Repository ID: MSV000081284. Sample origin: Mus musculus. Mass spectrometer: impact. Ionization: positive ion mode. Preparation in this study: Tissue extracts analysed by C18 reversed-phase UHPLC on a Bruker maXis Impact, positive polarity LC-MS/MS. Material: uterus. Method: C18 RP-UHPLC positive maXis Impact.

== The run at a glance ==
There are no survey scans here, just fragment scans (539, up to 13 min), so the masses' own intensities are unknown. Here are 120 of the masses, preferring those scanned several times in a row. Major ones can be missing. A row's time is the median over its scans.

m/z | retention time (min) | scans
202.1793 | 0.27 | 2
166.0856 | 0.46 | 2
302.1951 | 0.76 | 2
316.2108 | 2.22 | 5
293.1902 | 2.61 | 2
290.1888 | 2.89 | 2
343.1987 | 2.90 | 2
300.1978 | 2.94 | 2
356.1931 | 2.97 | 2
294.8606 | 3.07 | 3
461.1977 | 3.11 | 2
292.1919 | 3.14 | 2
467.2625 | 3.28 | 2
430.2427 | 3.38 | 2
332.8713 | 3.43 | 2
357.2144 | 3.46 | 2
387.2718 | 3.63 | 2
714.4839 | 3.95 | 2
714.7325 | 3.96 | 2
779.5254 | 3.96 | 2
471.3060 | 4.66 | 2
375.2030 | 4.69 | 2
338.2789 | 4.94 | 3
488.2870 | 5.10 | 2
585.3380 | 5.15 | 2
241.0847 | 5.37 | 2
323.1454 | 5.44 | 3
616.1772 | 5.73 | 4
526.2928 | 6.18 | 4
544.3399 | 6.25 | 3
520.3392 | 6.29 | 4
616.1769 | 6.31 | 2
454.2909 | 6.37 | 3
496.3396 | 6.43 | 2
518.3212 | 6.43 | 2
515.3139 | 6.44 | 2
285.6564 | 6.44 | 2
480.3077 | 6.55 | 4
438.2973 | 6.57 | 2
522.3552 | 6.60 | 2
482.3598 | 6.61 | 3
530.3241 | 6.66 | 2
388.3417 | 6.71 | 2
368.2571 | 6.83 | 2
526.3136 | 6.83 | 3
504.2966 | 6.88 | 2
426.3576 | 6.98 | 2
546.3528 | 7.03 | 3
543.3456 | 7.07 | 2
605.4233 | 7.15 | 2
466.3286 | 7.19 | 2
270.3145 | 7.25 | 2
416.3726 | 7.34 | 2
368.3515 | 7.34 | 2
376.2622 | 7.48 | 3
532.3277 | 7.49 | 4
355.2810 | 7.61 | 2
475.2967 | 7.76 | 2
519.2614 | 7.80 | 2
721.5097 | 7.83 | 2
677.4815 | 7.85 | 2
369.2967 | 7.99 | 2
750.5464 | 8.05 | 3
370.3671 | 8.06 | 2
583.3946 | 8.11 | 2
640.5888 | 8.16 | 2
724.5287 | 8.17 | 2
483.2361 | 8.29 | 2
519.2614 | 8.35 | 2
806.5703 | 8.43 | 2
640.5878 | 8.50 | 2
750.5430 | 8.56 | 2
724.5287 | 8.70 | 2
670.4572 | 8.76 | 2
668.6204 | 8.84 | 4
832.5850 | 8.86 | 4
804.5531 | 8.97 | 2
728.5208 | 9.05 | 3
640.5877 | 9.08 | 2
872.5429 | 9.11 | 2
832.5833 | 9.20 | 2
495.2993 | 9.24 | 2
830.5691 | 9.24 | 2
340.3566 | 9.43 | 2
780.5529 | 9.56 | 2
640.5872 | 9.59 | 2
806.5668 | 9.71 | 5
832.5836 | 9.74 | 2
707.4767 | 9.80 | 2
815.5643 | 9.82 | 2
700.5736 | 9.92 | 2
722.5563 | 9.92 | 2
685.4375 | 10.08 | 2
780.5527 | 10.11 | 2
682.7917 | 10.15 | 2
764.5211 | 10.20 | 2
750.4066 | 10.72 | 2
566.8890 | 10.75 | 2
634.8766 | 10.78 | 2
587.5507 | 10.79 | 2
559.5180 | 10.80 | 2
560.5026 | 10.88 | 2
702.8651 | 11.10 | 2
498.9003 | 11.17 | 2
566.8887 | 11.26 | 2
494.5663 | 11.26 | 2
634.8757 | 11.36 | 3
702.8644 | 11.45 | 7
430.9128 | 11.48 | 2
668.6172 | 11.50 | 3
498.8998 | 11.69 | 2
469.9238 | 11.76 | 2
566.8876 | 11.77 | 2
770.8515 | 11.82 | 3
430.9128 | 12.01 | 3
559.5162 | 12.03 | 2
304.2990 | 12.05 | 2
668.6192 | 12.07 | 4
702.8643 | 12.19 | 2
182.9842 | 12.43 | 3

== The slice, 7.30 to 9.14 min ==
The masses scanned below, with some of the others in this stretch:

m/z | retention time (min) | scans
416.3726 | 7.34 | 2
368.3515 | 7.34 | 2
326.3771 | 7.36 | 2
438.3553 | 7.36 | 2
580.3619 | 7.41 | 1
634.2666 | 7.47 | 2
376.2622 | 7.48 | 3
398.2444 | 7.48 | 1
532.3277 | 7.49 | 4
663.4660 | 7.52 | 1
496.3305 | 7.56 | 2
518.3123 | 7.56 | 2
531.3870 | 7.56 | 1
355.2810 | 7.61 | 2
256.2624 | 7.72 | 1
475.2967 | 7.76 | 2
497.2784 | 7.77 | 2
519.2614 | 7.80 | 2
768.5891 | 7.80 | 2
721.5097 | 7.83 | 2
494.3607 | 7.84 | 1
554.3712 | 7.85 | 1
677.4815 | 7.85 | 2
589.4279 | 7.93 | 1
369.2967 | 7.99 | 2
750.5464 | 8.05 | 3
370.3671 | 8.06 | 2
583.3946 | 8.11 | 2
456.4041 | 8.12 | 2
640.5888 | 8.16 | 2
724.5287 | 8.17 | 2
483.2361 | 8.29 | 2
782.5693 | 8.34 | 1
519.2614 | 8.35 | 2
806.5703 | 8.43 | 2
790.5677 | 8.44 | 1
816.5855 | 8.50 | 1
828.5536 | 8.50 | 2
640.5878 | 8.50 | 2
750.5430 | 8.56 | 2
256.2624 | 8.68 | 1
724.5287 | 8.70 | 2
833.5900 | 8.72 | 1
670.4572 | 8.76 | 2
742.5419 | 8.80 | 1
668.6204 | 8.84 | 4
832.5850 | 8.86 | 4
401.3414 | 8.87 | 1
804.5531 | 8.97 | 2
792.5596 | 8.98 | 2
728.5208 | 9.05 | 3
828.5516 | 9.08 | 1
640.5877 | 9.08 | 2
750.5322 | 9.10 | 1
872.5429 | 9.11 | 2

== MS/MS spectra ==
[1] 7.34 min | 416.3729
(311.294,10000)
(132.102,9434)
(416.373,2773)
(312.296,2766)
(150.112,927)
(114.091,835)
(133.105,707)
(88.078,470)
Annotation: [M+H]+ of C24H49NO4; a weak lead is CCCCCCCCCCCCCCCCCC(=O)OCCN(CCO)CCO or something close to it. Confidence 0.62.
Annotated peaks: 416.373 C24H50NO4+ (precursor); 311.294 C20H39O2+; 150.112 C6H16NO3+; 132.102 C6H14NO2+; 114.091 C6H12NO+

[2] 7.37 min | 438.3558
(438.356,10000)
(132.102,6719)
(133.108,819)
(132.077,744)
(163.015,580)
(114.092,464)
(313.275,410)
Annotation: Appears at about the same time as scan 1, and together they fit one molecule, C24H49NO4, as [M+H]+ there and [M+Na]+ here. The ion is then C24H49NNaO4+.
Annotated peaks: 438.356 C24H49NNaO4+ (precursor); 313.275 C19H37O3+; 132.102 C6H14NO2+; 114.092 C6H12NO+
Chance of each structure for C24H49NO4 [M+Na]+: CCCCCCCCCCCCCCCCCC(=O)OCCN(CCO)CCO: 46%; none of these: 54%

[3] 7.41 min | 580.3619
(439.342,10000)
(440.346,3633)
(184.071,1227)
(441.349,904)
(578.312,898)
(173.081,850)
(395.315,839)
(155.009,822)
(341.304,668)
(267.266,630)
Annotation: Ion formula probably C28H55NO9P+. A better scan would help confirm this. Confidence 0.80.
Annotated peaks: 439.342 C26H47O5+; 395.315 C24H43O4+; 341.304 C21H41O3+; 173.081 C8H13O4+

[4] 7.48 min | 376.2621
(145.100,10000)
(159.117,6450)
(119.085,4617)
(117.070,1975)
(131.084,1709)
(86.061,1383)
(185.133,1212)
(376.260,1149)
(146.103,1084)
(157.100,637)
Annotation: Fragments with one fitting formula: 159.117 C12H15+, 119.085 C9H11+, 117.070 C9H9+. Formula: undetermined. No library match.

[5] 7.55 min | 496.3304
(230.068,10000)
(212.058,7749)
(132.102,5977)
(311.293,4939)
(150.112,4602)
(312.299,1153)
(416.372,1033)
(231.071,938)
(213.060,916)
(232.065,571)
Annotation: Ion formula probably C24H50NO7S+. Another ion of the same compound would help confirm this.

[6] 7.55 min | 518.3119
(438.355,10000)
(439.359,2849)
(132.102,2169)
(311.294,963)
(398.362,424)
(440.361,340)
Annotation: C24H49NNaO7S+; most likely C24H49NO7S as [M+Na]+. No structure assigned. Confidence 0.89.
Annotated peaks: 438.355 C24H49NNaO4+ (SO3 lost); 311.294 C20H39O2+; 132.102 C6H14NO2+
Chance of each structure for C24H49NO7S [M+Na]+: CCCCCCCCCCCCCCCCCC(=O)OCCN(CCO)CCOS(=O)(=O)O (in silico): 21%; none of these: 79%

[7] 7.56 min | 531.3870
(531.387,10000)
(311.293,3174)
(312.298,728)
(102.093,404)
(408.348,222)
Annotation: Ion formula probably C27H56NaO8+. Another ion of the same compound would help confirm this. Confidence 0.73.
Annotated peaks: 531.387 C27H56NaO8+ (precursor); 311.293 C20H39O2+

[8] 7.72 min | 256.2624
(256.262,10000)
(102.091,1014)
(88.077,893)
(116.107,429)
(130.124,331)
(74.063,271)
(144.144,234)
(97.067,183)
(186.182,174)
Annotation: Ion formula C16H34NO+; adduct and structure open. A better scan would help confirm this.

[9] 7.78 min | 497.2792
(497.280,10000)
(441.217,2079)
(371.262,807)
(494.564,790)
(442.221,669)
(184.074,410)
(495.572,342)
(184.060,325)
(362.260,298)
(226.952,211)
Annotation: [M+H]+ of C24H40N4O5S; best candidate, uncertain: Cc1c(C)c(S(=O)(=O)NC(N)=NCCCC(N)C(=O)OC(C)(C)C)c(C)c2c1OC(C)(C)CC2. A better scan would help confirm this. Confidence 0.53.
Annotated peaks: 497.280 C24H41N4O5S+ (precursor); 441.217 C20H33N4O5S+ (C4H8 lost); 371.262 C21H39O3S+
Chance of each structure for C24H40N4O5S [M+H]+: Cc1c(C)c(S(=O)(=O)NC(N)=NCCCC(N)C(=O)OC(C)(C)C)c(C)c2c1OC(C)(C)CC2: 53%; none of these: 47%

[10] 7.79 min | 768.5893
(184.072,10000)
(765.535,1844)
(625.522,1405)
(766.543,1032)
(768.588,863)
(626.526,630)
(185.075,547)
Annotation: Probably PC O-36:4, C44H82NO7P, as [M+H]+. Confidence 0.90.

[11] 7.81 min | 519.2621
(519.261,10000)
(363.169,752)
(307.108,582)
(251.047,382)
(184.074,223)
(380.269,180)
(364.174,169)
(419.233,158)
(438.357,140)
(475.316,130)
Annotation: Comes out with scan 9, and the two masses fit one molecule, C24H40N4O5S, as [M+H]+ there and [M+Na]+ here. From this scan alone: Ion formula probably C32H36N2NaO3+. Another ion of the same compound would help confirm this. Confidence 0.78.

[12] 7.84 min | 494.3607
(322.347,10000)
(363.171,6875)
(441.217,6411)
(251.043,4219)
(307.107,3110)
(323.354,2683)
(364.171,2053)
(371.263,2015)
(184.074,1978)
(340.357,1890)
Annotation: Probably LPE O-20:1, C25H52NO6P, as [M+H]+.

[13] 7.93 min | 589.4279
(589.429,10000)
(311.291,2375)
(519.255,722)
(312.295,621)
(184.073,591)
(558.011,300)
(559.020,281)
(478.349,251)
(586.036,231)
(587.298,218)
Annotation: Ion formula probably C32H61O9+. A better scan would help confirm this.

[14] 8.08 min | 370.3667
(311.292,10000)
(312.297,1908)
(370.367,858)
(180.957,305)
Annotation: Ion formula C23H48NO2+; adduct and structure open. A better scan would help confirm this.

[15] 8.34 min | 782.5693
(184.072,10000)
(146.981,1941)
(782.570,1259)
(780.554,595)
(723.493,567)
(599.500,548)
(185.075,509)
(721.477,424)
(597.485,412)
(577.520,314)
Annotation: Ion formula probably C44H81NO8P+. Confidence 0.70. Likely class: Glycerophospholipids.
Annotated peaks: 782.570 C44H81NO8P+ (precursor); 723.493 C41H72O8P+ (C3H9N lost)

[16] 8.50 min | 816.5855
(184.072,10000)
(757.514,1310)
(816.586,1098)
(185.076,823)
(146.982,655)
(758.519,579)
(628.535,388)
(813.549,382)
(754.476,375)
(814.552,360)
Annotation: Ion formula probably C46H84NNaO7P+. Confidence 0.85.
Annotated peaks: 816.586 C46H84NNaO7P+ (precursor); 757.514 C43H75NaO7P+ (C3H9N lost); 146.982 C2H5NaO4P+

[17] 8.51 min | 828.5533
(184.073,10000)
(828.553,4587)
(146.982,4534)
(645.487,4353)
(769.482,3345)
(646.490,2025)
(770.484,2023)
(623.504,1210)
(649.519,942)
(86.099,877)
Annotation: Ion formula probably C46H80NNaO8P+. Confidence 0.89. Likely class: Glycerophospholipids.
Annotated peaks: 828.553 C46H80NNaO8P+ (precursor); 770.484 C43H72NaO8P+•; 623.504 C41H67O4+; 146.982 C2H5NaO4P+

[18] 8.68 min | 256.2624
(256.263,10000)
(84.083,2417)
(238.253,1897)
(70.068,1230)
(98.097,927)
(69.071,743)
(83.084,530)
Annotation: Ion formula C16H34NO+; adduct and structure open. A better scan would help confirm this.

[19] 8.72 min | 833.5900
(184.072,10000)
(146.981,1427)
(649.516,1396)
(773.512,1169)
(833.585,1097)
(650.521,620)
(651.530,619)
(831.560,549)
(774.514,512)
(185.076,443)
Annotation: Ion formula probably C48H83NO8P+. The selected precursor is its M+1 isotope peak. Confidence 0.75.

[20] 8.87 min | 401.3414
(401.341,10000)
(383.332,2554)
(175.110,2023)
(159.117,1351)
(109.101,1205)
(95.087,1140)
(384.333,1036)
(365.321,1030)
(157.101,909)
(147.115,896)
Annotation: Ion formula C27H45O2+; adduct and structure open. A better scan would help confirm this.

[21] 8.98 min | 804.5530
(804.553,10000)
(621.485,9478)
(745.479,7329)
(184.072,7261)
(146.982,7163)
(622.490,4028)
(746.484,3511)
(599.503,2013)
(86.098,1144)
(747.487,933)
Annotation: Tentatively the lipid PC 36:4 (C44H80NO8P, [M+Na]+). Confidence 0.61.
Annotated peaks: 804.553 C44H80NNaO8P+ (precursor); 745.479 C41H71NaO8P+ (C3H9N lost); 146.982 C2H5NaO4P+

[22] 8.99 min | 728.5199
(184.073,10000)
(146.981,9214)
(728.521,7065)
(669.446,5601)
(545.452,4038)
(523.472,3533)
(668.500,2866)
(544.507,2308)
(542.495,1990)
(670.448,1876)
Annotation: Ion formula probably C38H76NNaO8P+. Confidence 0.75.
Annotated peaks: 728.521 C38H76NNaO8P+ (precursor); 669.446 C35H67NaO8P+ (C3H9N lost); 668.500 C36H72NNaO6P+ (C2H4O2 lost); 146.981 C2H5NaO4P+

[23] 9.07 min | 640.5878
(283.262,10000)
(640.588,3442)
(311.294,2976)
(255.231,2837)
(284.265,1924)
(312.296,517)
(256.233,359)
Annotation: Ion formula C39H78NO5+; adduct and structure open.

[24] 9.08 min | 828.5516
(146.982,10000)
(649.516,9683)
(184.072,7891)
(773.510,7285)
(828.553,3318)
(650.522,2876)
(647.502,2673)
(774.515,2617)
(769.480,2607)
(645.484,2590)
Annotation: Ion formula probably C46H80NNaO8P+. Confidence 0.53.
Annotated peaks: 828.553 C46H80NNaO8P+ (precursor); 769.480 C43H71NaO8P+ (C3H9N lost); 146.982 C2H5NaO4P+

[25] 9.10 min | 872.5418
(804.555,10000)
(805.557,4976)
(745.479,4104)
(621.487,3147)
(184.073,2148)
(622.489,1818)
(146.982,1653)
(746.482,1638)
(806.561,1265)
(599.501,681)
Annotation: Ion formula probably C47H80NNaO10P+. Another ion of the same compound would help confirm this. Confidence 0.70.
Annotated peaks: 146.982 C2H5NaO4P+

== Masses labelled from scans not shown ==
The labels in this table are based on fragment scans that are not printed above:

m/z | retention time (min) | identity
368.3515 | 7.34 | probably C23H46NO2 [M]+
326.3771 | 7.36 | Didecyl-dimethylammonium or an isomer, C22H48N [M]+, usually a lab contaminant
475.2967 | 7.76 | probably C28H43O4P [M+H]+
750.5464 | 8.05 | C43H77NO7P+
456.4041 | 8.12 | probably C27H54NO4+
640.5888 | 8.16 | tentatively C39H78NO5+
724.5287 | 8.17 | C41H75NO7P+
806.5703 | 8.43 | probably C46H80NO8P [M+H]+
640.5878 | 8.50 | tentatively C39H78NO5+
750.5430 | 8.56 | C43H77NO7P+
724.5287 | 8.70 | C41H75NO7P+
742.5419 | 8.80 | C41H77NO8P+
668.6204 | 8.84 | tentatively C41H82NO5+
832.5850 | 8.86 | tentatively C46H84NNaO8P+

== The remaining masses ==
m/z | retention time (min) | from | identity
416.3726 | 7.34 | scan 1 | tentatively CCCCCCCCCCCCCCCCCC(=O)OCCN(CCO)CCO or an isomer, C24H49NO4 [M+H]+, usually a lab contaminant
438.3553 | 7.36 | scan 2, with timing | probably [M+Na]+ of the molecule that gives 416.3726 (tentatively CCCCCCCCCCCCCCCCCC(=O)OCCN(CCO)CCO or an isomer), usually a lab contaminant
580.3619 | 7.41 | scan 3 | tentatively C28H55NO9P+
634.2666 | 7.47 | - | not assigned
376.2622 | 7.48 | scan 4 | not assigned
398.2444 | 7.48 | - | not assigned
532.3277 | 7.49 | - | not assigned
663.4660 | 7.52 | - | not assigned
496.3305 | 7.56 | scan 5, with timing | probably [M+H]+ of the molecule that gives 518.3123 (C24H49NO7S)
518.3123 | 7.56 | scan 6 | probably C24H49NO7S [M+Na]+
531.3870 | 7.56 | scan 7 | tentatively C27H56NaO8+
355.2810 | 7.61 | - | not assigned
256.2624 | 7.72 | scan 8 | probably C16H34NO+
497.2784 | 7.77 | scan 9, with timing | tentatively Cc1c(C)c(S(=O)(=O)NC(N)=NCCCC(N)C(=O)OC(C)(C)C)c(C)c2c1OC(C)(C)CC2, C24H40N4O5S [M+H]+, though it may just be [M+Na]+ of the molecule that gives 475.2967 (C28H43O4P)
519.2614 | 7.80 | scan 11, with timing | tentatively C32H36N2NaO3+, though it may just be [M+Na]+ of the molecule that gives 497.2784 (C24H40N4O5S)
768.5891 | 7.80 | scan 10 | likely PC O-36:4, C44H82NO7P [M+H]+
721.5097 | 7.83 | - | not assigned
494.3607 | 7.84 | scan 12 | likely LPE O-20:1, C25H52NO6P [M+H]+
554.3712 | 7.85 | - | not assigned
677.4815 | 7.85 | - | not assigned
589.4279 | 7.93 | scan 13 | tentatively C32H61O9+
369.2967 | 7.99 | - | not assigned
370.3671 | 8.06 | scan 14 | probably C23H48NO2+
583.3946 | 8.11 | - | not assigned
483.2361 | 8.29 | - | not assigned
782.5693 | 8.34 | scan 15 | tentatively C44H81NO8P+
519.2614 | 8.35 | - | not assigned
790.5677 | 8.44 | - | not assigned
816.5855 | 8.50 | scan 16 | tentatively C46H84NNaO7P+
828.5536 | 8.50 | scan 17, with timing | probably [M+Na]+ of the molecule that gives 806.5703 (C46H80NO8P)
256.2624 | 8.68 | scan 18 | probably C16H34NO+
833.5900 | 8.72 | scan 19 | perhaps an isotope peak of C48H83NO8P+
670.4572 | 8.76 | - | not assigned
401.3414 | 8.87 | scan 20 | probably C27H45O2+
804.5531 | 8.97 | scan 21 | tentatively PC 36:4, C44H80NO8P [M+Na]+
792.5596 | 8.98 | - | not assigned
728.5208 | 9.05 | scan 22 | tentatively C38H76NNaO8P+
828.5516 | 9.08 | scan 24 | tentatively C46H80NNaO8P+
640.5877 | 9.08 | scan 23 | probably C39H78NO5+
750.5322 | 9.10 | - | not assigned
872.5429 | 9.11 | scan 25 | tentatively C47H80NNaO10P+

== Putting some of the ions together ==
- At 7.34 min, 2 masses probably come from one molecule, tentatively CCCCCCCCCCCCCCCCCC(=O)OCCN(CCO)CCO or an isomer (C24H49NO4), usually a lab contaminant: 416.3726 [M+H]+ and 438.3553 [M+Na]+.
- At 7.56 min, 2 masses probably come from one molecule, C24H49NO7S: 518.3123 [M+Na]+ and 496.3305 [M+H]+.
- At 8.43 min, 2 masses probably come from one molecule, C46H80NO8P: 806.5703 [M+H]+ and 828.5536 [M+Na]+.